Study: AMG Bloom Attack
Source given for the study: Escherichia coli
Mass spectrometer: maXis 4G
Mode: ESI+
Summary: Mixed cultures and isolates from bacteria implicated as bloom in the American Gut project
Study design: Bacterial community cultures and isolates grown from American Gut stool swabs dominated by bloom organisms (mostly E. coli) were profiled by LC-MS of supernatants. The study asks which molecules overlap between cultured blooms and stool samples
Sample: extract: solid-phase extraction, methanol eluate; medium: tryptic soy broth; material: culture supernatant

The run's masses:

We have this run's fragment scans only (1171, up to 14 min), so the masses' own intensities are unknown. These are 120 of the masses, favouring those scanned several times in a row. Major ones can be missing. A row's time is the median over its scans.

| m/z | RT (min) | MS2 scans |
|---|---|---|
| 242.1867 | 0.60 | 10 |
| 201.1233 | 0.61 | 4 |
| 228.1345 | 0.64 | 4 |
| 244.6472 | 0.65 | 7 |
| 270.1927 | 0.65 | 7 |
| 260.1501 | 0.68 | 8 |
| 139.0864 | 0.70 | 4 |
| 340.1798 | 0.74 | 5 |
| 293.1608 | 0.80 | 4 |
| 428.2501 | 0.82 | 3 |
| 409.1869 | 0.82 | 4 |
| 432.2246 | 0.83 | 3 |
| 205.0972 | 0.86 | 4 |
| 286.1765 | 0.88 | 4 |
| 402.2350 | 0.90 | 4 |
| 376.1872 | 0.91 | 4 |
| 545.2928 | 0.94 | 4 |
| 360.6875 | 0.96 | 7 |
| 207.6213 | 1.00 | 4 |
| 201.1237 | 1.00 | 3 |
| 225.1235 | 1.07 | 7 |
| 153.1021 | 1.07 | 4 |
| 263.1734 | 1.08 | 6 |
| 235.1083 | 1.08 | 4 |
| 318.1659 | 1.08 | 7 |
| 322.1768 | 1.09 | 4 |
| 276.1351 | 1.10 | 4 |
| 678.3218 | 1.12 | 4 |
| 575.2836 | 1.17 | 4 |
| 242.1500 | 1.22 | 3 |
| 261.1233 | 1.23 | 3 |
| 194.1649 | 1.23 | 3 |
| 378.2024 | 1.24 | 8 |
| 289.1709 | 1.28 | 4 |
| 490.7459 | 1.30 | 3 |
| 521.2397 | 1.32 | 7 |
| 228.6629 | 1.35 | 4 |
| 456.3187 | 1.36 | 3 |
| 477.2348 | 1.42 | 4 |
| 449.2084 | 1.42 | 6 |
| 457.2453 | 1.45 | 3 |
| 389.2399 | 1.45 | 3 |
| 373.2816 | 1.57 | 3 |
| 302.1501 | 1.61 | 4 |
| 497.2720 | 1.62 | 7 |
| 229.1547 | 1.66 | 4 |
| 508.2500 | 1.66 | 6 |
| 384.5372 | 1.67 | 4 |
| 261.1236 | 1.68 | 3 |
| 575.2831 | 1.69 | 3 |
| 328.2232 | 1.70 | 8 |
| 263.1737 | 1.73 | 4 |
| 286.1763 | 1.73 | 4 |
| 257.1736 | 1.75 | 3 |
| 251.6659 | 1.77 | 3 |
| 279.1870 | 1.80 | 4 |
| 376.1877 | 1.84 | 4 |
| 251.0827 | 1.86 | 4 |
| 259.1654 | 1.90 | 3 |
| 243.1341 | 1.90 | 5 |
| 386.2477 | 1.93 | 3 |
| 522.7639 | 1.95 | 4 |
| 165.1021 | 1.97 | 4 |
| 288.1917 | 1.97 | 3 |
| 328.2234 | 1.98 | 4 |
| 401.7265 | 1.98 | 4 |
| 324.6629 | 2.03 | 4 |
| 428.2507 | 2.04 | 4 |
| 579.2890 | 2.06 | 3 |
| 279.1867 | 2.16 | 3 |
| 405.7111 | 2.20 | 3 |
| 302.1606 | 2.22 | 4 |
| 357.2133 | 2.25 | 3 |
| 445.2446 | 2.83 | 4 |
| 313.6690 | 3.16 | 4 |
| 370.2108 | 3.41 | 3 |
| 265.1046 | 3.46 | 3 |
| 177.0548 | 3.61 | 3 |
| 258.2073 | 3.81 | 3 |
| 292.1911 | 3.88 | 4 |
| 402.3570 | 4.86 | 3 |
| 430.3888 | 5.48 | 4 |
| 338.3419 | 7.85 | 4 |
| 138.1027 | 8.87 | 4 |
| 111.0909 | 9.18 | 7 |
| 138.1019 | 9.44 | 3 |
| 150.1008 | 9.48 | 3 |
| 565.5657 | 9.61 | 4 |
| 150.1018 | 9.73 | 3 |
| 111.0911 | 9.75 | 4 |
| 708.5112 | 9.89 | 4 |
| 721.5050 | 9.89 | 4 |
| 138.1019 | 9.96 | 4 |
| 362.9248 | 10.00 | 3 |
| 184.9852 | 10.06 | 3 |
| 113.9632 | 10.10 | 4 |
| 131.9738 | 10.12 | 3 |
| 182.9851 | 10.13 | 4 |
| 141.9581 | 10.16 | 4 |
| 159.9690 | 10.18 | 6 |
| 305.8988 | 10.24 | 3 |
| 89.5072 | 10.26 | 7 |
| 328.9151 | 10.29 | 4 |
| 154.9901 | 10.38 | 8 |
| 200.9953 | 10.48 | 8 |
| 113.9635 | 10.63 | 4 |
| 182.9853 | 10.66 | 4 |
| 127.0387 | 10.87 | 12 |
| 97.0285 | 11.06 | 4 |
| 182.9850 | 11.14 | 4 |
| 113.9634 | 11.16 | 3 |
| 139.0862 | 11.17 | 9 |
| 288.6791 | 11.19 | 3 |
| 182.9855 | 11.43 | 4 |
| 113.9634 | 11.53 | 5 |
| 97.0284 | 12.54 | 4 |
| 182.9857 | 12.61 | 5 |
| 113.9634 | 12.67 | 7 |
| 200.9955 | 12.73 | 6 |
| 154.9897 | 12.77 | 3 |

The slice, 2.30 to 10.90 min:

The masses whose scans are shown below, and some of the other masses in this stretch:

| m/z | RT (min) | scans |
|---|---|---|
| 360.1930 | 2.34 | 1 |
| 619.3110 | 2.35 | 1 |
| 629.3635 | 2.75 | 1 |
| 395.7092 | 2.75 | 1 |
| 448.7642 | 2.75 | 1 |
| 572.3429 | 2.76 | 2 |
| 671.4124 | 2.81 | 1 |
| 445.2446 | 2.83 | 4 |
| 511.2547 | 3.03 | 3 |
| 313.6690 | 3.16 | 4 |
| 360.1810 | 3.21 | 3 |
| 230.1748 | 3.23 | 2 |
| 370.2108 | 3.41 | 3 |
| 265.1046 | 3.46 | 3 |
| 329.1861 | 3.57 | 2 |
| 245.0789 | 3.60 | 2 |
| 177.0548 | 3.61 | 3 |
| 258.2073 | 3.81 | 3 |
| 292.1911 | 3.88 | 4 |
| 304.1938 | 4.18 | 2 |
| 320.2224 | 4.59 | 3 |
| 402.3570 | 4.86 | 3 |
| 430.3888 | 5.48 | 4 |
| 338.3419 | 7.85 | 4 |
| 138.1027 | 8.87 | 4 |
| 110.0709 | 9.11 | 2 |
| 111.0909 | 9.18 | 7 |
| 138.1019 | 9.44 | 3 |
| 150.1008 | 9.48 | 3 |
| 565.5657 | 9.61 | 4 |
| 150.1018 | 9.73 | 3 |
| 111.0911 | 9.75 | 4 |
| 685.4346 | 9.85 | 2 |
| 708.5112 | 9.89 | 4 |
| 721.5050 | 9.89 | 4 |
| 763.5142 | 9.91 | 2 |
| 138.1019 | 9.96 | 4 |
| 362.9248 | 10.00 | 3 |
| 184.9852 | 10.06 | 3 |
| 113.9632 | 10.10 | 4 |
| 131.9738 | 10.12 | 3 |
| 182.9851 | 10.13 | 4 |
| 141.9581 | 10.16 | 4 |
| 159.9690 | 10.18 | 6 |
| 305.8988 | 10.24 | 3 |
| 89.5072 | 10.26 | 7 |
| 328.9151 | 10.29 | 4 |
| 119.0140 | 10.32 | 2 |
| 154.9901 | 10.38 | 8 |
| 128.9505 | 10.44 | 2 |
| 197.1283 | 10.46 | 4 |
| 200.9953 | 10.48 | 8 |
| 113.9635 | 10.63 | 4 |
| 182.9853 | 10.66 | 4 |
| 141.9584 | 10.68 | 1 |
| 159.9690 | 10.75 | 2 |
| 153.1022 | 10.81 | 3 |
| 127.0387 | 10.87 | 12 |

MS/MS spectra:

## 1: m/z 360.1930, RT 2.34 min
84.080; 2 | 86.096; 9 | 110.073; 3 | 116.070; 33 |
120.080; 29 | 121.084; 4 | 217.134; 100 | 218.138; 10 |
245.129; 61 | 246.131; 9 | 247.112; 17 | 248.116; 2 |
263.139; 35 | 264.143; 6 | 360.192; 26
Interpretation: [M+H]+ of C19H25N3O4; probably Pro-Phe-Pro, O=C(NC(Cc1ccccc1)C(=O)N1CCCC1C(=O)O)C1CCCN1 or a near isomer. Class: Polypeptides.
Fragment ions: m/z 360.192 C19H26N3O4+ precursor | m/z 263.139 C14H19N2O3+ (C5H7NO lost) | m/z 247.112 C18H15O+ | m/z 245.129 C14H17N2O2+ (C5H9NO2 lost) | m/z 217.134 C13H17N2O+ (C6H9NO3 lost) | m/z 120.080 C8H10N+ | m/z 116.070 C5H10NO2+ | m/z 86.096 C5H12N+

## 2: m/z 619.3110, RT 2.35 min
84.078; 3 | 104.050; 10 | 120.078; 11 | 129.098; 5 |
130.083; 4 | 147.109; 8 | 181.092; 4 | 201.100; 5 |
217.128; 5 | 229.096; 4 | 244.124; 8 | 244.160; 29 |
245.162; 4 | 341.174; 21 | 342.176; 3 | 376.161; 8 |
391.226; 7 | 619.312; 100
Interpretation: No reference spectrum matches. No formula scored well. Fragments with one fitting formula: 104.050 C7H6N+.

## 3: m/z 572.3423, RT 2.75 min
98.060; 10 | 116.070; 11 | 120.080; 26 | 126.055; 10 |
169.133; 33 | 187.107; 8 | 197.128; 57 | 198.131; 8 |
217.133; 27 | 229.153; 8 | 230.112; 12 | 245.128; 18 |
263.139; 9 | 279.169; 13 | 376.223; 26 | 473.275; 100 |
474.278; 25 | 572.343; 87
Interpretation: Tentatively CC(C)CC(NC(=O)C(Cc1ccccc1)NC(=O)C1CCCN1C(=O)C1CCCN1C(=O)C(N)C(C)C)C(=O)O or a related isomer (C30H45N5O6, [M+H]+). Class: Polypeptides.
Fragment ions: m/z 572.343 C30H46N5O6+ precursor | m/z 473.275 C25H37N4O5+ (C5H9NO lost) | m/z 279.169 C15H23N2O3+ | m/z 263.139 C14H19N2O3+ | m/z 245.128 C14H17N2O2+ | m/z 230.112 C9H16N3O4+ | m/z 217.133 C13H17N2O+ | m/z 197.128 C10H17N2O2+ | m/z 187.107 C8H15N2O3+ | m/z 169.133 C9H17N2O+ | m/z 126.055 C6H8NO2+ | m/z 120.080 C8H10N+ | m/z 116.070 C5H10NO2+ | m/z 98.060 C5H8NO+

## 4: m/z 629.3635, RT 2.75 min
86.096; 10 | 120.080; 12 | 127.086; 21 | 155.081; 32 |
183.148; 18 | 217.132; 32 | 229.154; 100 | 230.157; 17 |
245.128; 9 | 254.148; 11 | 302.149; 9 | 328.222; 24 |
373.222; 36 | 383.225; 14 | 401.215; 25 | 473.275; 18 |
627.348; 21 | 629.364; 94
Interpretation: Tentatively CCC(C)C(NC(=O)C1CCCN1C(=O)C(Cc1ccccc1)NC(=O)C1CCCN1C(=O)CN)C(=O)NC(C(=O)O)C(C)C or a related isomer (C32H48N6O7, [M+H]+). Class: Polypeptides.
Fragment ions: m/z 629.364 C32H49N6O7+ precursor | m/z 302.149 C16H20N3O3+ | m/z 254.148 C12H20N3O3+ | m/z 245.128 C14H17N2O2+ | m/z 229.154 C11H21N2O3+ | m/z 217.132 C13H17N2O+ | m/z 183.148 C10H19N2O+ | m/z 155.081 C7H11N2O2+ | m/z 127.086 C6H11N2O+ | m/z 120.080 C8H10N+ | m/z 86.096 C5H12N+
Candidates for C32H48N6O7 [M+H]+, with the chance of each: CCC(C)C(NC(=O)C1CCCN1C(=O)C(Cc1ccccc1)NC(=O)C1CCCN1C(=O)CN)C(=O)NC(C(=O)O)C(C)C 0.33 | CC(C)CC(NC(=O)C1CCCN1C(=O)C(Cc1ccccc1)NC(=O)C1CCCN1C(=O)CN)C(=O)NC(C(=O)O)C(C)C (in silico) 0.04 | not listed 0.63

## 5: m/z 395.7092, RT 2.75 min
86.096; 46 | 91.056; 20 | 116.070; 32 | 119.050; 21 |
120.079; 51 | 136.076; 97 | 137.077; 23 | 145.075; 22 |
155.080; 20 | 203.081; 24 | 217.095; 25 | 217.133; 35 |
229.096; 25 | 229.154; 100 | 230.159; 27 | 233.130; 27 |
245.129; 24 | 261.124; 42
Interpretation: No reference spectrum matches. No formula scored well. Fragments with one fitting formula: 116.070 C5H10NO2+, 86.096 C5H12N+. Commonly read as 86.096 (leucine or isoleucine immonium), though other structures fit.

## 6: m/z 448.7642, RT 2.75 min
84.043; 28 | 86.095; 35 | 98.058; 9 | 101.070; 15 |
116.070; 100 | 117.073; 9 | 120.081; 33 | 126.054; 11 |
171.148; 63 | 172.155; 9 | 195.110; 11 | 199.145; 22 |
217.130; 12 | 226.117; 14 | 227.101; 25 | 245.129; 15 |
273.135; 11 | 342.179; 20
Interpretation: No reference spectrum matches. No formula scored well. Fragments with one fitting formula: 116.070 C5H10NO2+, 101.070 C4H9N2O+, 86.095 C5H12N+. Commonly read as 86.095 (leucine or isoleucine immonium), though other structures fit.

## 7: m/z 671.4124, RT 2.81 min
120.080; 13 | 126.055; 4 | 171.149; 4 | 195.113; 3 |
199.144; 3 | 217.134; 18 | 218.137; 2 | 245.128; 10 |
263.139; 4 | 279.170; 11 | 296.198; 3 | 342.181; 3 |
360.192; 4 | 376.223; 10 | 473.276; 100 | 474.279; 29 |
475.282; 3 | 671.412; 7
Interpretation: Tentatively CC(C)CC(NC(=O)C(Cc1ccccc1)NC(=O)C1CCCN1C(=O)C1CCCN1C(=O)C(NC(=O)C(N)C(C)C)C(C)C)C(=O)O or a related isomer (C35H54N6O7, [M+H]+). Class: Polypeptides.
Fragment ions: m/z 671.412 C35H55N6O7+ precursor | m/z 473.276 C25H37N4O5+ (C10H18N2O2 lost) | m/z 279.170 C15H23N2O3+ | m/z 245.128 C14H17N2O2+ | m/z 217.134 C13H17N2O+ | m/z 126.055 C6H8NO2+ | m/z 120.080 C8H10N+

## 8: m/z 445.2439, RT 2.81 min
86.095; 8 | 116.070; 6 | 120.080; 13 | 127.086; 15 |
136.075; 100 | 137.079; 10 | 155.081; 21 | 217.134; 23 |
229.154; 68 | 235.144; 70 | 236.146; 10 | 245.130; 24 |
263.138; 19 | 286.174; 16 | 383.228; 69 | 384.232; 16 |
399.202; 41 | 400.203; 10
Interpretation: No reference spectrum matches. No formula scored well. Mass differences fit C2H6O to 399.202. Fragments with one fitting formula: 116.070 C5H10NO2+, 86.095 C5H12N+.

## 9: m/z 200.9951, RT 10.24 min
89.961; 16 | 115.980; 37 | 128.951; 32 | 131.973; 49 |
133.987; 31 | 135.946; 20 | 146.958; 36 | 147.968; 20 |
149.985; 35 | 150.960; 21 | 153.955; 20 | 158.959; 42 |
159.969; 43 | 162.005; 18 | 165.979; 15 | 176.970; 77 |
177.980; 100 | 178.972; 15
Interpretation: Likely inorganic or metal-containing ion.

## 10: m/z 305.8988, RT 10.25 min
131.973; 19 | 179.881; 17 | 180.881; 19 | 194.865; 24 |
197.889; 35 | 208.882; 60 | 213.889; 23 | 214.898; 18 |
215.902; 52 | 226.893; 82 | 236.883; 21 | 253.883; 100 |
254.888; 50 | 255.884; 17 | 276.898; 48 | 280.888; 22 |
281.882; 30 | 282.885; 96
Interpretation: Likely inorganic or metal-containing ion.

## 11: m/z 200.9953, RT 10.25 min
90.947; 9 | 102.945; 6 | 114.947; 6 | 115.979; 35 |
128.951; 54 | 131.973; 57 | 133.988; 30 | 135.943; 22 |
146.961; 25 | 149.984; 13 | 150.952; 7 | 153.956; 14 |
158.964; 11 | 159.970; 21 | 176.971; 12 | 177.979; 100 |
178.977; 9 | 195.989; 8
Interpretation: Likely inorganic or metal-containing ion.

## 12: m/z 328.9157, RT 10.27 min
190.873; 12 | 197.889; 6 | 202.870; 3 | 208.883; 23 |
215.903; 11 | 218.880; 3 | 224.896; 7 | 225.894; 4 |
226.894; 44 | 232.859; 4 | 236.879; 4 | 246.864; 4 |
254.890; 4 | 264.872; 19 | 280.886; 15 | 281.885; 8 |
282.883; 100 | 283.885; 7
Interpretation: Likely inorganic or metal-containing ion.

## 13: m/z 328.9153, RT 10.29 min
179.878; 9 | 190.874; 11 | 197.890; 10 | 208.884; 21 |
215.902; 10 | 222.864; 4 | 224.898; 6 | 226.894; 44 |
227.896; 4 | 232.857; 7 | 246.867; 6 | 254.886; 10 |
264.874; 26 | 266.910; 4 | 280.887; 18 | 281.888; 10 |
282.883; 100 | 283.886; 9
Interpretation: Likely inorganic or metal-containing ion.

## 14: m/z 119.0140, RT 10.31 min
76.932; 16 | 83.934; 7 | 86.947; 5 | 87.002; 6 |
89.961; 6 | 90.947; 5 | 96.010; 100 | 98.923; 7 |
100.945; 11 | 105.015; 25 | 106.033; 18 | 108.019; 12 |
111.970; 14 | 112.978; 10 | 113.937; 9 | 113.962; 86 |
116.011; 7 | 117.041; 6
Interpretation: Likely inorganic or metal-containing ion. A better scan would help confirm this.

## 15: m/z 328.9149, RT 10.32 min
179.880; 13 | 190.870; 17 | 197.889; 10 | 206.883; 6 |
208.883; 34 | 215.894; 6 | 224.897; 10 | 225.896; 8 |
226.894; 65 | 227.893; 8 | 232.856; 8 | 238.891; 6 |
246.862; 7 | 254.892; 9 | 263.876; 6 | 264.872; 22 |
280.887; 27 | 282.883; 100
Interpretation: Likely inorganic or metal-containing ion.

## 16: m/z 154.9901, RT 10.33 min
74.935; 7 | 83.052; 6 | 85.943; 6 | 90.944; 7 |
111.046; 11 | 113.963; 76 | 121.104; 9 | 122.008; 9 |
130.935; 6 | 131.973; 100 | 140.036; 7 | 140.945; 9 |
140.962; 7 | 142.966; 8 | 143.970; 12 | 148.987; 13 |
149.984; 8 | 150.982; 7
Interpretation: Likely inorganic or metal-containing ion. A better scan would help confirm this.

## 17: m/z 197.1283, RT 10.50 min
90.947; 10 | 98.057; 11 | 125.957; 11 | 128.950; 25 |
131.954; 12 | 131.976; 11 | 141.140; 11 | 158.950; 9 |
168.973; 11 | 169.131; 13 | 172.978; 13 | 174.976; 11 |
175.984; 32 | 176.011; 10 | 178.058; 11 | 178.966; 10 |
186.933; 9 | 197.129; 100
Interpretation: Ion formula probably C10H17N2O2+. A better scan would help confirm this. Much of the strong signal is not assigned to this ion.

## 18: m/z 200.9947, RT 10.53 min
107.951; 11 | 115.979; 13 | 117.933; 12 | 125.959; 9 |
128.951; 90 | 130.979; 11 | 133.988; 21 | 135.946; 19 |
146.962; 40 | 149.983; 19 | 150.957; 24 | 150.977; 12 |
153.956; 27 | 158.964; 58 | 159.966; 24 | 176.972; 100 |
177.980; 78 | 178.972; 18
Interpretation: Likely inorganic or metal-containing ion.

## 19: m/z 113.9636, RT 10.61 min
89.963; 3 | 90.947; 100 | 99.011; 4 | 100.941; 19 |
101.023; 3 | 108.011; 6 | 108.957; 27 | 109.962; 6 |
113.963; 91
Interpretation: Likely inorganic or metal-containing ion.

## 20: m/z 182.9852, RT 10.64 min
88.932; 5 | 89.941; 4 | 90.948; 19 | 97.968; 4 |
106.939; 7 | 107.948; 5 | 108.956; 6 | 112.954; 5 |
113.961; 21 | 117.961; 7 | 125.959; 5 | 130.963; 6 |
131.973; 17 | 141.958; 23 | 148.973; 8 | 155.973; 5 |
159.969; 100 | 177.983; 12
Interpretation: Likely inorganic or metal-containing ion.

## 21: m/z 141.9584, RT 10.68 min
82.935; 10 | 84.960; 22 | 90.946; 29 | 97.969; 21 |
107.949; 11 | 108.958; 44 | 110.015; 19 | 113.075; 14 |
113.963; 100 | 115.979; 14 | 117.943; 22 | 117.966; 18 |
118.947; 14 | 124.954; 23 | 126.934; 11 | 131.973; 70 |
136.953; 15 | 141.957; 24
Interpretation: Likely inorganic or metal-containing ion. A better scan would help confirm this.

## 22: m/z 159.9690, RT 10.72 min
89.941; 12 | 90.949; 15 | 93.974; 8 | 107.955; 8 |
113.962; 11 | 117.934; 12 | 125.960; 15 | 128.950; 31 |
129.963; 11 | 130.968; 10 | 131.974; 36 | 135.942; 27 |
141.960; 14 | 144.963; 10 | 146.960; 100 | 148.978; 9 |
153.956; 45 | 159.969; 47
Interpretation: Likely inorganic or metal-containing ion.

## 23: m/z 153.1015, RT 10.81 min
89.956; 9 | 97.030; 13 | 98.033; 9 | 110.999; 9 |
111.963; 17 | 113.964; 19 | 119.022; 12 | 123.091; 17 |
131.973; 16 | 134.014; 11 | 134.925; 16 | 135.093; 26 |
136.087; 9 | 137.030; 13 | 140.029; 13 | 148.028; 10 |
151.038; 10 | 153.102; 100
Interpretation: Composition C8H13N2O+; not identified further. A better scan would help confirm this.

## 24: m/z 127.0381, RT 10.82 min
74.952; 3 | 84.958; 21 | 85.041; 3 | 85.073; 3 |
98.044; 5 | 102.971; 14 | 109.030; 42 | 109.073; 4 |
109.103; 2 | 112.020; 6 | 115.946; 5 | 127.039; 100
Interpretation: Composition C6H7O3+; not identified further.

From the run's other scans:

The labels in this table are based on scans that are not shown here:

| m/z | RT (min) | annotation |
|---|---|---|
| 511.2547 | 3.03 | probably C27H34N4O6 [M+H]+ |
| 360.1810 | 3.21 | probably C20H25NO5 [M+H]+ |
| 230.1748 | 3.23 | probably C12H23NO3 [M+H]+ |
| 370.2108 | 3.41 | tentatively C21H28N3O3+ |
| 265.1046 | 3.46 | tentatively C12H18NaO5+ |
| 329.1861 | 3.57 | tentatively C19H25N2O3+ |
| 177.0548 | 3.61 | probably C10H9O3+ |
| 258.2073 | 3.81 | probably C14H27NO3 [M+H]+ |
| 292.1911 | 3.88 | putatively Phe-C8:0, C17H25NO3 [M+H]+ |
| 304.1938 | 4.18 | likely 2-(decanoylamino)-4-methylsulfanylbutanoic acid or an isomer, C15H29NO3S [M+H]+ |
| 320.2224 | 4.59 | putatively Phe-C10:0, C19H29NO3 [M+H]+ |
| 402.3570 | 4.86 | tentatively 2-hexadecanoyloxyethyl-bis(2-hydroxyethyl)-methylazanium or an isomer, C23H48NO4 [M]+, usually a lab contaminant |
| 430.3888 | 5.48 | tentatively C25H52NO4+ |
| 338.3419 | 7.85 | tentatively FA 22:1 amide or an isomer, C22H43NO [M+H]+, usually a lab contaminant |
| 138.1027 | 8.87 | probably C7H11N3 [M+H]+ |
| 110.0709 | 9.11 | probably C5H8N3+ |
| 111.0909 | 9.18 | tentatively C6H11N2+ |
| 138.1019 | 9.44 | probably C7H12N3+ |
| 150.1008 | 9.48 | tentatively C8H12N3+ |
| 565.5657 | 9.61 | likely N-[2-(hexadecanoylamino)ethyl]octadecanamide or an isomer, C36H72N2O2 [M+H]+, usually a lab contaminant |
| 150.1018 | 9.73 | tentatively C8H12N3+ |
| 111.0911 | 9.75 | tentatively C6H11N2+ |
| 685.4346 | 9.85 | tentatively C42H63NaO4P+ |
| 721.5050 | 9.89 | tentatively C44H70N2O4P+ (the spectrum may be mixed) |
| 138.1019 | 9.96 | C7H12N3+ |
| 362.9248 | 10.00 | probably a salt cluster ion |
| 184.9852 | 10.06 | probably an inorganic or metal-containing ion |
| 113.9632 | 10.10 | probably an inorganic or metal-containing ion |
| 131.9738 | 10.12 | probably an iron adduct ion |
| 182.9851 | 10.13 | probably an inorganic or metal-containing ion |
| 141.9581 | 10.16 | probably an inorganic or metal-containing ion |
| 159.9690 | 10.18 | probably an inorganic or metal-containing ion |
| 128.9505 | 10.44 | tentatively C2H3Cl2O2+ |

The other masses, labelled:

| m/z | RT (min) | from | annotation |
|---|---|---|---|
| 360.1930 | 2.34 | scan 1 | likely Pro-Phe-Pro or an isomer, C19H25N3O4 [M+H]+ |
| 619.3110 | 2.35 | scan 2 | no label |
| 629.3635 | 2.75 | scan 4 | tentatively CCC(C)C(NC(=O)C1CCCN1C(=O)C(Cc1ccccc1)NC(=O)C1CCCN1C(=O)CN)C(=O)NC(C(=O)O)C(C)C or an isomer, C32H48N6O7 [M+H]+ |
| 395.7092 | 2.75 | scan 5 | no label |
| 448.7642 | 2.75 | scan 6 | no label |
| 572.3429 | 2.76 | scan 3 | tentatively CC(C)CC(NC(=O)C(Cc1ccccc1)NC(=O)C1CCCN1C(=O)C1CCCN1C(=O)C(N)C(C)C)C(=O)O or an isomer, C30H45N5O6 [M+H]+ |
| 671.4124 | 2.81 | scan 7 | tentatively CC(C)CC(NC(=O)C(Cc1ccccc1)NC(=O)C1CCCN1C(=O)C1CCCN1C(=O)C(NC(=O)C(N)C(C)C)C(C)C)C(=O)O or an isomer, C35H54N6O7 [M+H]+ |
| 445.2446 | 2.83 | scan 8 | no label |
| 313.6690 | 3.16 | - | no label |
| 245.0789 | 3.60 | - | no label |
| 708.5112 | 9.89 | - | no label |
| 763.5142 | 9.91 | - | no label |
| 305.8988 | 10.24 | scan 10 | probably an inorganic or metal-containing ion |
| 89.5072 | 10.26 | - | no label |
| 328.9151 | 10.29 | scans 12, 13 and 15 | probably an inorganic or metal-containing ion |
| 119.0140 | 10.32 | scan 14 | probably an inorganic or metal-containing ion |
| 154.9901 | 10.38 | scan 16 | probably an inorganic or metal-containing ion |
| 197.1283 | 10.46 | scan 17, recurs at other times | tentatively C10H17N2O2+ (the spectrum may be mixed) (perhaps background, or a peak's tail) |
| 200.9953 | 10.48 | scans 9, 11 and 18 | probably an inorganic or metal-containing ion |
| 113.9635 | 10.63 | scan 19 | probably an inorganic or metal-containing ion |
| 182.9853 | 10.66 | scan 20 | probably an inorganic or metal-containing ion |
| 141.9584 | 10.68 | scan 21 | probably an inorganic or metal-containing ion |
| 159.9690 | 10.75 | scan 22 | probably an inorganic or metal-containing ion |
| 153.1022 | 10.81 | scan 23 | probably C8H13N2O+ |
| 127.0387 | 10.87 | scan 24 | probably C6H7O3+ |